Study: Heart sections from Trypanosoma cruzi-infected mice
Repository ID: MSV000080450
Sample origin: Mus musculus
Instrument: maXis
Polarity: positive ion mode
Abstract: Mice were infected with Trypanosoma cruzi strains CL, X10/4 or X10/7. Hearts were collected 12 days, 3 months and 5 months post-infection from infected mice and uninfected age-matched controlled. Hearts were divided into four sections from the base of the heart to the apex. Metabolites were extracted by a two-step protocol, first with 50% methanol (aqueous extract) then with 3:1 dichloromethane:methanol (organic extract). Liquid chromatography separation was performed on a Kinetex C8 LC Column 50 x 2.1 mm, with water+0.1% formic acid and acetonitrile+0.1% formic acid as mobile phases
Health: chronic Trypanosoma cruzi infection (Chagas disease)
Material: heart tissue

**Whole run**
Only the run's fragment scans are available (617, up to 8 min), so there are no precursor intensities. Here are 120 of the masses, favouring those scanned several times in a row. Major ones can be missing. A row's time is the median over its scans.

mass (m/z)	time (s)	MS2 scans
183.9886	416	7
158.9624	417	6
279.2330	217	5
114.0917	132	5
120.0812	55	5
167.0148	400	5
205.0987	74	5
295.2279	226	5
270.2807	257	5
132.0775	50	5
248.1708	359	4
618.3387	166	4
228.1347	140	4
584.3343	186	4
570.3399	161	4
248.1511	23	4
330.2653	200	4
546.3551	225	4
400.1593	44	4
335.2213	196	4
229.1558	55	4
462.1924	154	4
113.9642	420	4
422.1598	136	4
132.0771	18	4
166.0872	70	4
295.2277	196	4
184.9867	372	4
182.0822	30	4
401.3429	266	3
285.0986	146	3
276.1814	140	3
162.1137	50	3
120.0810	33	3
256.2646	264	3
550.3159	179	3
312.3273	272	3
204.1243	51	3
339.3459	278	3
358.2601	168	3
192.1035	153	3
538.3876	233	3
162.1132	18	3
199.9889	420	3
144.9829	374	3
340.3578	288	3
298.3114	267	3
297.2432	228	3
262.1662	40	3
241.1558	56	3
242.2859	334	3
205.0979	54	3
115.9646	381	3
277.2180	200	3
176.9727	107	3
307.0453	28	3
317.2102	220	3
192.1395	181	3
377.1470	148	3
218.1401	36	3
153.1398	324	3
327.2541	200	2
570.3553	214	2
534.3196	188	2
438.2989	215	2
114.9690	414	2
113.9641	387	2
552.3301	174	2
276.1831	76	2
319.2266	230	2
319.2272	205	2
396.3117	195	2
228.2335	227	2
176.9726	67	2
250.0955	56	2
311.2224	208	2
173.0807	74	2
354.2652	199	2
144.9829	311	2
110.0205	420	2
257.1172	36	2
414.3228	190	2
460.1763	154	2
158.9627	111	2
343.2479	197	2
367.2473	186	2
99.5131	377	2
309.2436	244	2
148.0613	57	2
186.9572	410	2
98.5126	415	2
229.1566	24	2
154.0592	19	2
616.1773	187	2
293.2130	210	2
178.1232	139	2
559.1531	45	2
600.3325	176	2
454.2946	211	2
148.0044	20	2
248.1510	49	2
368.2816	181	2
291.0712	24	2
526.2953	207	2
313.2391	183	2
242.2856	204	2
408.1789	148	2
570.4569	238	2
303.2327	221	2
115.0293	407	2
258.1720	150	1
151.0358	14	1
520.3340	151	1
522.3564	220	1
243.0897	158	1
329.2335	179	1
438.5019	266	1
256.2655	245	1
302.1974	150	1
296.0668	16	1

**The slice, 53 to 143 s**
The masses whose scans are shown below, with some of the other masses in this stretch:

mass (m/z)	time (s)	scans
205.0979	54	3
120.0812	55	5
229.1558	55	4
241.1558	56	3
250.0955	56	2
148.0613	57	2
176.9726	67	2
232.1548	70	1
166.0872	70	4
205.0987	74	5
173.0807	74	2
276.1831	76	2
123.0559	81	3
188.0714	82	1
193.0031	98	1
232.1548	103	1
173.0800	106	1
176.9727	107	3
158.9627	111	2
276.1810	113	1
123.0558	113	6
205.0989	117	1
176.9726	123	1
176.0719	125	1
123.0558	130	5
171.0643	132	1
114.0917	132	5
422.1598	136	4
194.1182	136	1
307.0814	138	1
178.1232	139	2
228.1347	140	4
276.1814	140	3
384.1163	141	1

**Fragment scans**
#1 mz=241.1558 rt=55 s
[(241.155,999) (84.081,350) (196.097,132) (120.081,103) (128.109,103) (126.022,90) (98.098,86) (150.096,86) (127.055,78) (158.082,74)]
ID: Precursor loses C2H7N to 196.097. Ion C12H21N2O3+, likely [M+H]+ of C12H20N2O3; structure open. This scan alone may not settle the call.

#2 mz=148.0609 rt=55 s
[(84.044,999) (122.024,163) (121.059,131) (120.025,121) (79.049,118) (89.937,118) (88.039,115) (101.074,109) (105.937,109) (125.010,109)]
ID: Precursor loses C2H4O2 to 88.039, CH2O2 + H2O to 84.044. Assigned product ions: 88.039 C3H6NO2+, 84.044 C4H6NO+. Ion C5H10NO4+, likely [M+H]+ of C5H9NO4; structure open.

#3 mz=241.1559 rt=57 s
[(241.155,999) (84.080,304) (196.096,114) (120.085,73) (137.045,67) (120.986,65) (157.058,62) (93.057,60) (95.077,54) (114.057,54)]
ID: Ion C12H21N2O3+, likely [M+H]+ of C12H20N2O3; structure open. This scan alone may not settle the call.

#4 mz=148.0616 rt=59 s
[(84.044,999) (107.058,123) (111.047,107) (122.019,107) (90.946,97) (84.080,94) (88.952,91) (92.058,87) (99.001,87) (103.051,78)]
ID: [M+H]+ of C5H9NO4; best candidate, uncertain: glutamic acid, NC(CCC(=O)O)C(=O)O. Likely class: Carboxylic acids and derivatives. This scan alone may not settle the call.
Possible structures for C5H9NO4 [M+H]+ (probability):
  glutamic acid, NC(CCC(=O)O)C(=O)O, p=61%
  4-amino-4-(dioxiran-3-yl)butanoic acid, NC(CCC(=O)O)C1OO1, p=3%
  not listed, p=36%

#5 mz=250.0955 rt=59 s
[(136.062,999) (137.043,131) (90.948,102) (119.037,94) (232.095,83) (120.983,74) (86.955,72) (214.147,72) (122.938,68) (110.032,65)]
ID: Ion C10H12N5O3+, likely [M+H]+ of C10H11N5O3; structure open. This scan alone may not settle the call.
Possible structures for C10H11N5O3 [M+H]+ (probability):
  Nc1ncnc2c1ncn2C1OC(CO)C2OC21, p=12%
  2-(6-aminopurin-9-yl)-5-methylideneoxolane-3,4-diol, C=C1OC(n2cnc3c(N)ncnc32)C(O)C1O, p=4%
  not listed, p=84%

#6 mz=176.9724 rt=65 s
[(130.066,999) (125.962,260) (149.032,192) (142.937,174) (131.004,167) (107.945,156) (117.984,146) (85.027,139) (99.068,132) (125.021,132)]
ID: No confident formula. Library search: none.

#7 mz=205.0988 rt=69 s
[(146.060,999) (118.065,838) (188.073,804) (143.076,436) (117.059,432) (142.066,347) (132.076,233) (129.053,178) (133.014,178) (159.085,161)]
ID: Precursor loses NH3 to 188.073. Peaks explained: 146.060 C9H8NO+, 142.066 C10H8N+, 118.065 C8H8N+. Ion C11H13N2O2+, likely [M+H]+ of C11H12N2O2; structure open.

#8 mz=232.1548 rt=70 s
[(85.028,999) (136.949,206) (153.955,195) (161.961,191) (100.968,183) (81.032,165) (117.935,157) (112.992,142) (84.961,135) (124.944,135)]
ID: Best ion formula, uncertain: C11H22NO4+. Some main peaks are unassigned, so the spectrum may be mixed.

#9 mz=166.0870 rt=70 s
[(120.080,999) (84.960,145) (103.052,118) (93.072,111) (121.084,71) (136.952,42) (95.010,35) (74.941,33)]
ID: [M+H]+ of C9H11NO2, probably Phenylalanine, NC(Cc1ccccc1)C(=O)O. This scan alone may not settle the call.
Possible structures for C9H11NO2 [M+H]+ (probability):
  Phenylalanine, NC(Cc1ccccc1)C(=O)O, p=79%
  not listed, p=21%

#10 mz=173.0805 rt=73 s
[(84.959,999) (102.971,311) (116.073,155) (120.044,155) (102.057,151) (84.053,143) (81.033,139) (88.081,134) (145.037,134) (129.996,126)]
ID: Likely inorganic or metal-containing ion. This scan alone may not settle the call.

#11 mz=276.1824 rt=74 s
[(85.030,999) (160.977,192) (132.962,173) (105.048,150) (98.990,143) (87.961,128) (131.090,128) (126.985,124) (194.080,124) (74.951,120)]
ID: Best ion formula, uncertain: C13H26NO5+. This scan alone may not settle the call. Some main peaks are unassigned, so the spectrum may be mixed.

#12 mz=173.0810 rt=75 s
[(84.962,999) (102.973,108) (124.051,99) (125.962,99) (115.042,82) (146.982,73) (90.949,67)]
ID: Likely inorganic or metal-containing ion.

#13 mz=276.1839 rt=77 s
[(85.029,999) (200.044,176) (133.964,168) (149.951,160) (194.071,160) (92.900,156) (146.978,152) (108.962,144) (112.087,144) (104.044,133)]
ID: No confident formula. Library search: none.

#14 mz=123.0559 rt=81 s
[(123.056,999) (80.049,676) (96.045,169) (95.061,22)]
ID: Precursor loses HCN to 96.045, HNCO to 80.049. Fragments: 96.045 C5H6NO+, 80.049 C5H6N+. [M+H]+ of C6H6N2O, probably Nicotinamide, NC(=O)c1cccnc1. Likely class: Pyridines and derivatives.
Possible structures for C6H6N2O [M+H]+ (probability):
  Nicotinamide, NC(=O)c1cccnc1, p=88%
  not listed, p=12%

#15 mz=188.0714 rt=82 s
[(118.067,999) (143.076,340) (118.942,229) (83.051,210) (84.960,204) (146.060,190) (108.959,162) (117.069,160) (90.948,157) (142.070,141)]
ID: Precursor loses C2H2O to 146.060. Peaks explained: 146.060 C9H8NO+, 118.067 C8H8N+, 117.069 C9H9+, 83.051 C5H7O+. Composition C11H10NO2+; not identified further.

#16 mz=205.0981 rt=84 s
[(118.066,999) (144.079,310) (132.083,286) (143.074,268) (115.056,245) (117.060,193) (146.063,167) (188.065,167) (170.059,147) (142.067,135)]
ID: [M+H]+ of C11H12N2O2; best candidate, uncertain: Tryptophan, NC(Cc1c[nH]c2ccccc12)C(=O)O. This scan alone may not settle the call.
Possible structures for C11H12N2O2 [M+H]+ (probability):
  Tryptophan, NC(Cc1c[nH]c2ccccc12)C(=O)O, p=55%
  not listed, p=45%

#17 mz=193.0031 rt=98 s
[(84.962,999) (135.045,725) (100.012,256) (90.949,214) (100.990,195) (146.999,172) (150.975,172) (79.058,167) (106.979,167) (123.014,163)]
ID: Precursor loses CH2O2 to 146.999. No confident formula. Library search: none.

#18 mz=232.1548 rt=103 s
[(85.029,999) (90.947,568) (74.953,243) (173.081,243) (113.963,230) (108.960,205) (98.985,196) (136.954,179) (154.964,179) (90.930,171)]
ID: Precursor loses C3H9N to 173.081. Assigned ions: 173.081 C8H13O4+, 85.029 C4H5O2+. Best ion formula, uncertain: C11H22NO4+. Some main peaks are unassigned, so the spectrum may be mixed.

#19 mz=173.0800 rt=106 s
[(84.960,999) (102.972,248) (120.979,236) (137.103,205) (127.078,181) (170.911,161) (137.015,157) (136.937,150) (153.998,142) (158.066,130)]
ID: Likely inorganic or metal-containing ion. This scan alone may not settle the call.

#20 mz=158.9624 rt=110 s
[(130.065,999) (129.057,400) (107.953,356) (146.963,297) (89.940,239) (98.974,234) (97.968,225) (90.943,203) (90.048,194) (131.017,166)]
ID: Likely salt cluster ion. This scan alone may not settle the call.

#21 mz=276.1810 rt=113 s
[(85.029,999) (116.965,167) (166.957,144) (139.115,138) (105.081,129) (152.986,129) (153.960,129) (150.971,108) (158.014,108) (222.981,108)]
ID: Best ion formula, uncertain: C13H26NO5+. This scan alone may not settle the call. Some main peaks are unassigned, so the spectrum may be mixed.

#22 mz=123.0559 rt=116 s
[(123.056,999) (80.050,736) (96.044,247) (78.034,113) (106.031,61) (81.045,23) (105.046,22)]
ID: Precursor loses HCN to 96.044, HNCO to 80.050, CH3NO to 78.034. Peaks explained: 96.044 C5H6NO+, 80.050 C5H6N+, 78.034 C5H4N+. [M+H]+ of C6H6N2O, probably Nicotinamide, NC(=O)c1cccnc1. Likely class: Pyridines and derivatives.
Possible structures for C6H6N2O [M+H]+ (probability):
  Nicotinamide, NC(=O)c1cccnc1, p=90%
  not listed, p=10%

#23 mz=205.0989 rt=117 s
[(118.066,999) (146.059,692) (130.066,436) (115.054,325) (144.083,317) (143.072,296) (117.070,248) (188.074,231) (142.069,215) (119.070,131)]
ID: Precursor loses NH3 to 188.074, C2H5NO2 to 130.066. Fragments: 146.059 C9H8NO+, 130.066 C9H8N+, 118.066 C8H8N+. [M+H]+ of C11H12N2O2, probably Tryptophan, NC(Cc1c[nH]c2ccccc12)C(=O)O. Likely class: Indoles and derivatives.
Possible structures for C11H12N2O2 [M+H]+ (probability):
  Tryptophan, NC(Cc1c[nH]c2ccccc12)C(=O)O, p=80%
  not listed, p=20%

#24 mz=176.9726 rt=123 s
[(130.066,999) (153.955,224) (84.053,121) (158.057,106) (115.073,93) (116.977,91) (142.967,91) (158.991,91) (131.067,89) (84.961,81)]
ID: No confident formula. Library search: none.

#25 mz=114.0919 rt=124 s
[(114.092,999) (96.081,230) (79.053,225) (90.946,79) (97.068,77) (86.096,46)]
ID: Precursor loses H2O to 96.081, CO to 86.096. [M+H]+ of C6H11NO; best candidate, uncertain: Caprolactam, OC1=NCCCCC1. This scan alone may not settle the call.
Possible structures for C6H11NO [M+H]+ (probability):
  Caprolactam, OC1=NCCCCC1, p=62%
  Cyclohexanone oxime, ON=C1CCCCC1, p=3%
  not listed, p=35%

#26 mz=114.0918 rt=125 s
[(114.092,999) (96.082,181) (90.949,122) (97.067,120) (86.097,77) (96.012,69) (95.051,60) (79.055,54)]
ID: Precursor loses H2O to 96.082, CO to 86.097, H2O + NH3 to 79.055. [M+H]+ of C6H11NO; best candidate, uncertain: Caprolactam, OC1=NCCCCC1. This scan alone may not settle the call.
Possible structures for C6H11NO [M+H]+ (probability):
  Caprolactam, OC1=NCCCCC1, p=63%
  Cyclohexanone oxime, ON=C1CCCCC1, p=3%
  not listed, p=34%

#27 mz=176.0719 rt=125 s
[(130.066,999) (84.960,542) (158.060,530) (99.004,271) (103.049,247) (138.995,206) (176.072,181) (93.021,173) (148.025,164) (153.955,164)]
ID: Precursor loses CH2O2 to 130.066. Fragment formulas: 158.060 C10H8NO+, 130.066 C9H8N+. Ion C10H10NO2+, likely [M+H]+ of C10H9NO2; structure open. Some main peaks are unassigned, so the spectrum may be mixed.

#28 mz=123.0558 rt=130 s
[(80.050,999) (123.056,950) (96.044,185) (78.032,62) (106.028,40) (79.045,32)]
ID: Precursor loses HCN to 96.044, HNCO to 80.050. Fragments: 96.044 C5H6NO+, 80.050 C5H6N+. [M+H]+ of C6H6N2O, probably Nicotinamide, NC(=O)c1cccnc1. Likely class: Pyridines and derivatives.
Possible structures for C6H6N2O [M+H]+ (probability):
  Nicotinamide, NC(=O)c1cccnc1, p=90%
  not listed, p=10%

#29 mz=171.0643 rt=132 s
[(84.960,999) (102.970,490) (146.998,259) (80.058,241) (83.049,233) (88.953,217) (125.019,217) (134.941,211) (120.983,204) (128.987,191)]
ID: No confident formula. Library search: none.

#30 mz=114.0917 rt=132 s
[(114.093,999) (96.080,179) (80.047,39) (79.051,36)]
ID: Ion C6H12NO+, likely [M+H]+ of C6H11NO; structure open.

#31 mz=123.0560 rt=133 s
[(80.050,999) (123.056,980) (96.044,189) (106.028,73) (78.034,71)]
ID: Precursor loses HNCO to 80.050. Peaks explained: 106.028 C6H4NO+, 96.044 C5H6NO+, 80.050 C5H6N+, 78.034 C5H4N+. [M+H]+ of C6H6N2O, probably Nicotinamide, NC(=O)c1cccnc1. Likely class: Pyridines and derivatives.
Possible structures for C6H6N2O [M+H]+ (probability):
  Nicotinamide, NC(=O)c1cccnc1, p=90%
  not listed, p=10%

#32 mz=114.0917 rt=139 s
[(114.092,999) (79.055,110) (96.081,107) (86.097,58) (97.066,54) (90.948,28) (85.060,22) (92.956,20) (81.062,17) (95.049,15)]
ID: Precursor loses NH3 to 97.066, H2O to 96.081, CO to 86.097, H2O + NH3 to 79.055. [M+H]+ of C6H11NO; best candidate, uncertain: Caprolactam, OC1=NCCCCC1. This scan alone may not settle the call.
Possible structures for C6H11NO [M+H]+ (probability):
  Caprolactam, OC1=NCCCCC1, p=63%
  Cyclohexanone oxime, ON=C1CCCCC1, p=3%
  not listed, p=34%

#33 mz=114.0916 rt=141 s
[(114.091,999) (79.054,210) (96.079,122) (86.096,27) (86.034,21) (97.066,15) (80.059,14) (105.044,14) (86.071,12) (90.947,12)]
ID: Precursor loses CO to 86.096, H2O + NH3 to 79.054. Ion C6H12NO+, likely [M+H]+ of C6H11NO; structure open. This scan alone may not settle the call.
Possible structures for C6H11NO [M+H]+ (probability):
  Cyclohexanone oxime, ON=C1CCCCC1, p=27%
  Caprolactam, OC1=NCCCCC1, p=8%
  not listed, p=65%

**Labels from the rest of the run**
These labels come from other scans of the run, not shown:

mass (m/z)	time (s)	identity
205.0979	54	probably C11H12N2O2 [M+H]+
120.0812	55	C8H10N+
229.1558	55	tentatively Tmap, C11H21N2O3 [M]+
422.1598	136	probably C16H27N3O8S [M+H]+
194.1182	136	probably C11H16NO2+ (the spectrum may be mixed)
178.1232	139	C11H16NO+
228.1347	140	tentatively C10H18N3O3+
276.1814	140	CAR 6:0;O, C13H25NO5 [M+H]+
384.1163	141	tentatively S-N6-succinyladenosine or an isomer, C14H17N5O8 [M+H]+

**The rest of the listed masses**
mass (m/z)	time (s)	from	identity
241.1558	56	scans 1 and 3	probably C12H20N2O3 [M+H]+
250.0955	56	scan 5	probably C10H11N5O3 [M+H]+
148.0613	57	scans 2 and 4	tentatively glutamic acid, C5H9NO4 [M+H]+
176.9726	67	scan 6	unassigned
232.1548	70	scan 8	tentatively C11H22NO4+ (the spectrum may be mixed)
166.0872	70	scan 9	likely Phenylalanine, C9H11NO2 [M+H]+
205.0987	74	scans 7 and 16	tentatively Tryptophan, C11H12N2O2 [M+H]+
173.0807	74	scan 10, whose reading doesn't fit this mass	unassigned
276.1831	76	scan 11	tentatively C13H26NO5+ (the spectrum may be mixed)
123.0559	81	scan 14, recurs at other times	likely Nicotinamide, C6H6N2O [M+H]+ (perhaps background, or a peak's tail)
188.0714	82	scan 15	probably C11H10NO2+
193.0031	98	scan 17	unassigned
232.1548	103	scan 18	tentatively C11H22NO4+ (the spectrum may be mixed)
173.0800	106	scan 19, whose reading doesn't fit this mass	unassigned
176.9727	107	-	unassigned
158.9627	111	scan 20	probably a salt cluster ion
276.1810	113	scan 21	tentatively C13H26NO5+ (the spectrum may be mixed)
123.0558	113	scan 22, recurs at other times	likely Nicotinamide, C6H6N2O [M+H]+ (perhaps background, or a peak's tail)
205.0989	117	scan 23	likely Tryptophan, C11H12N2O2 [M+H]+
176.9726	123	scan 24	unassigned
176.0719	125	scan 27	probably C10H9NO2 [M+H]+ (the spectrum may be mixed)
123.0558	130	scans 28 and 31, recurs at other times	likely Nicotinamide, C6H6N2O [M+H]+ (perhaps background, or a peak's tail)
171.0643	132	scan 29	unassigned
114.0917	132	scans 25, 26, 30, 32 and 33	tentatively Caprolactam, C6H11NO [M+H]+, usually a lab contaminant
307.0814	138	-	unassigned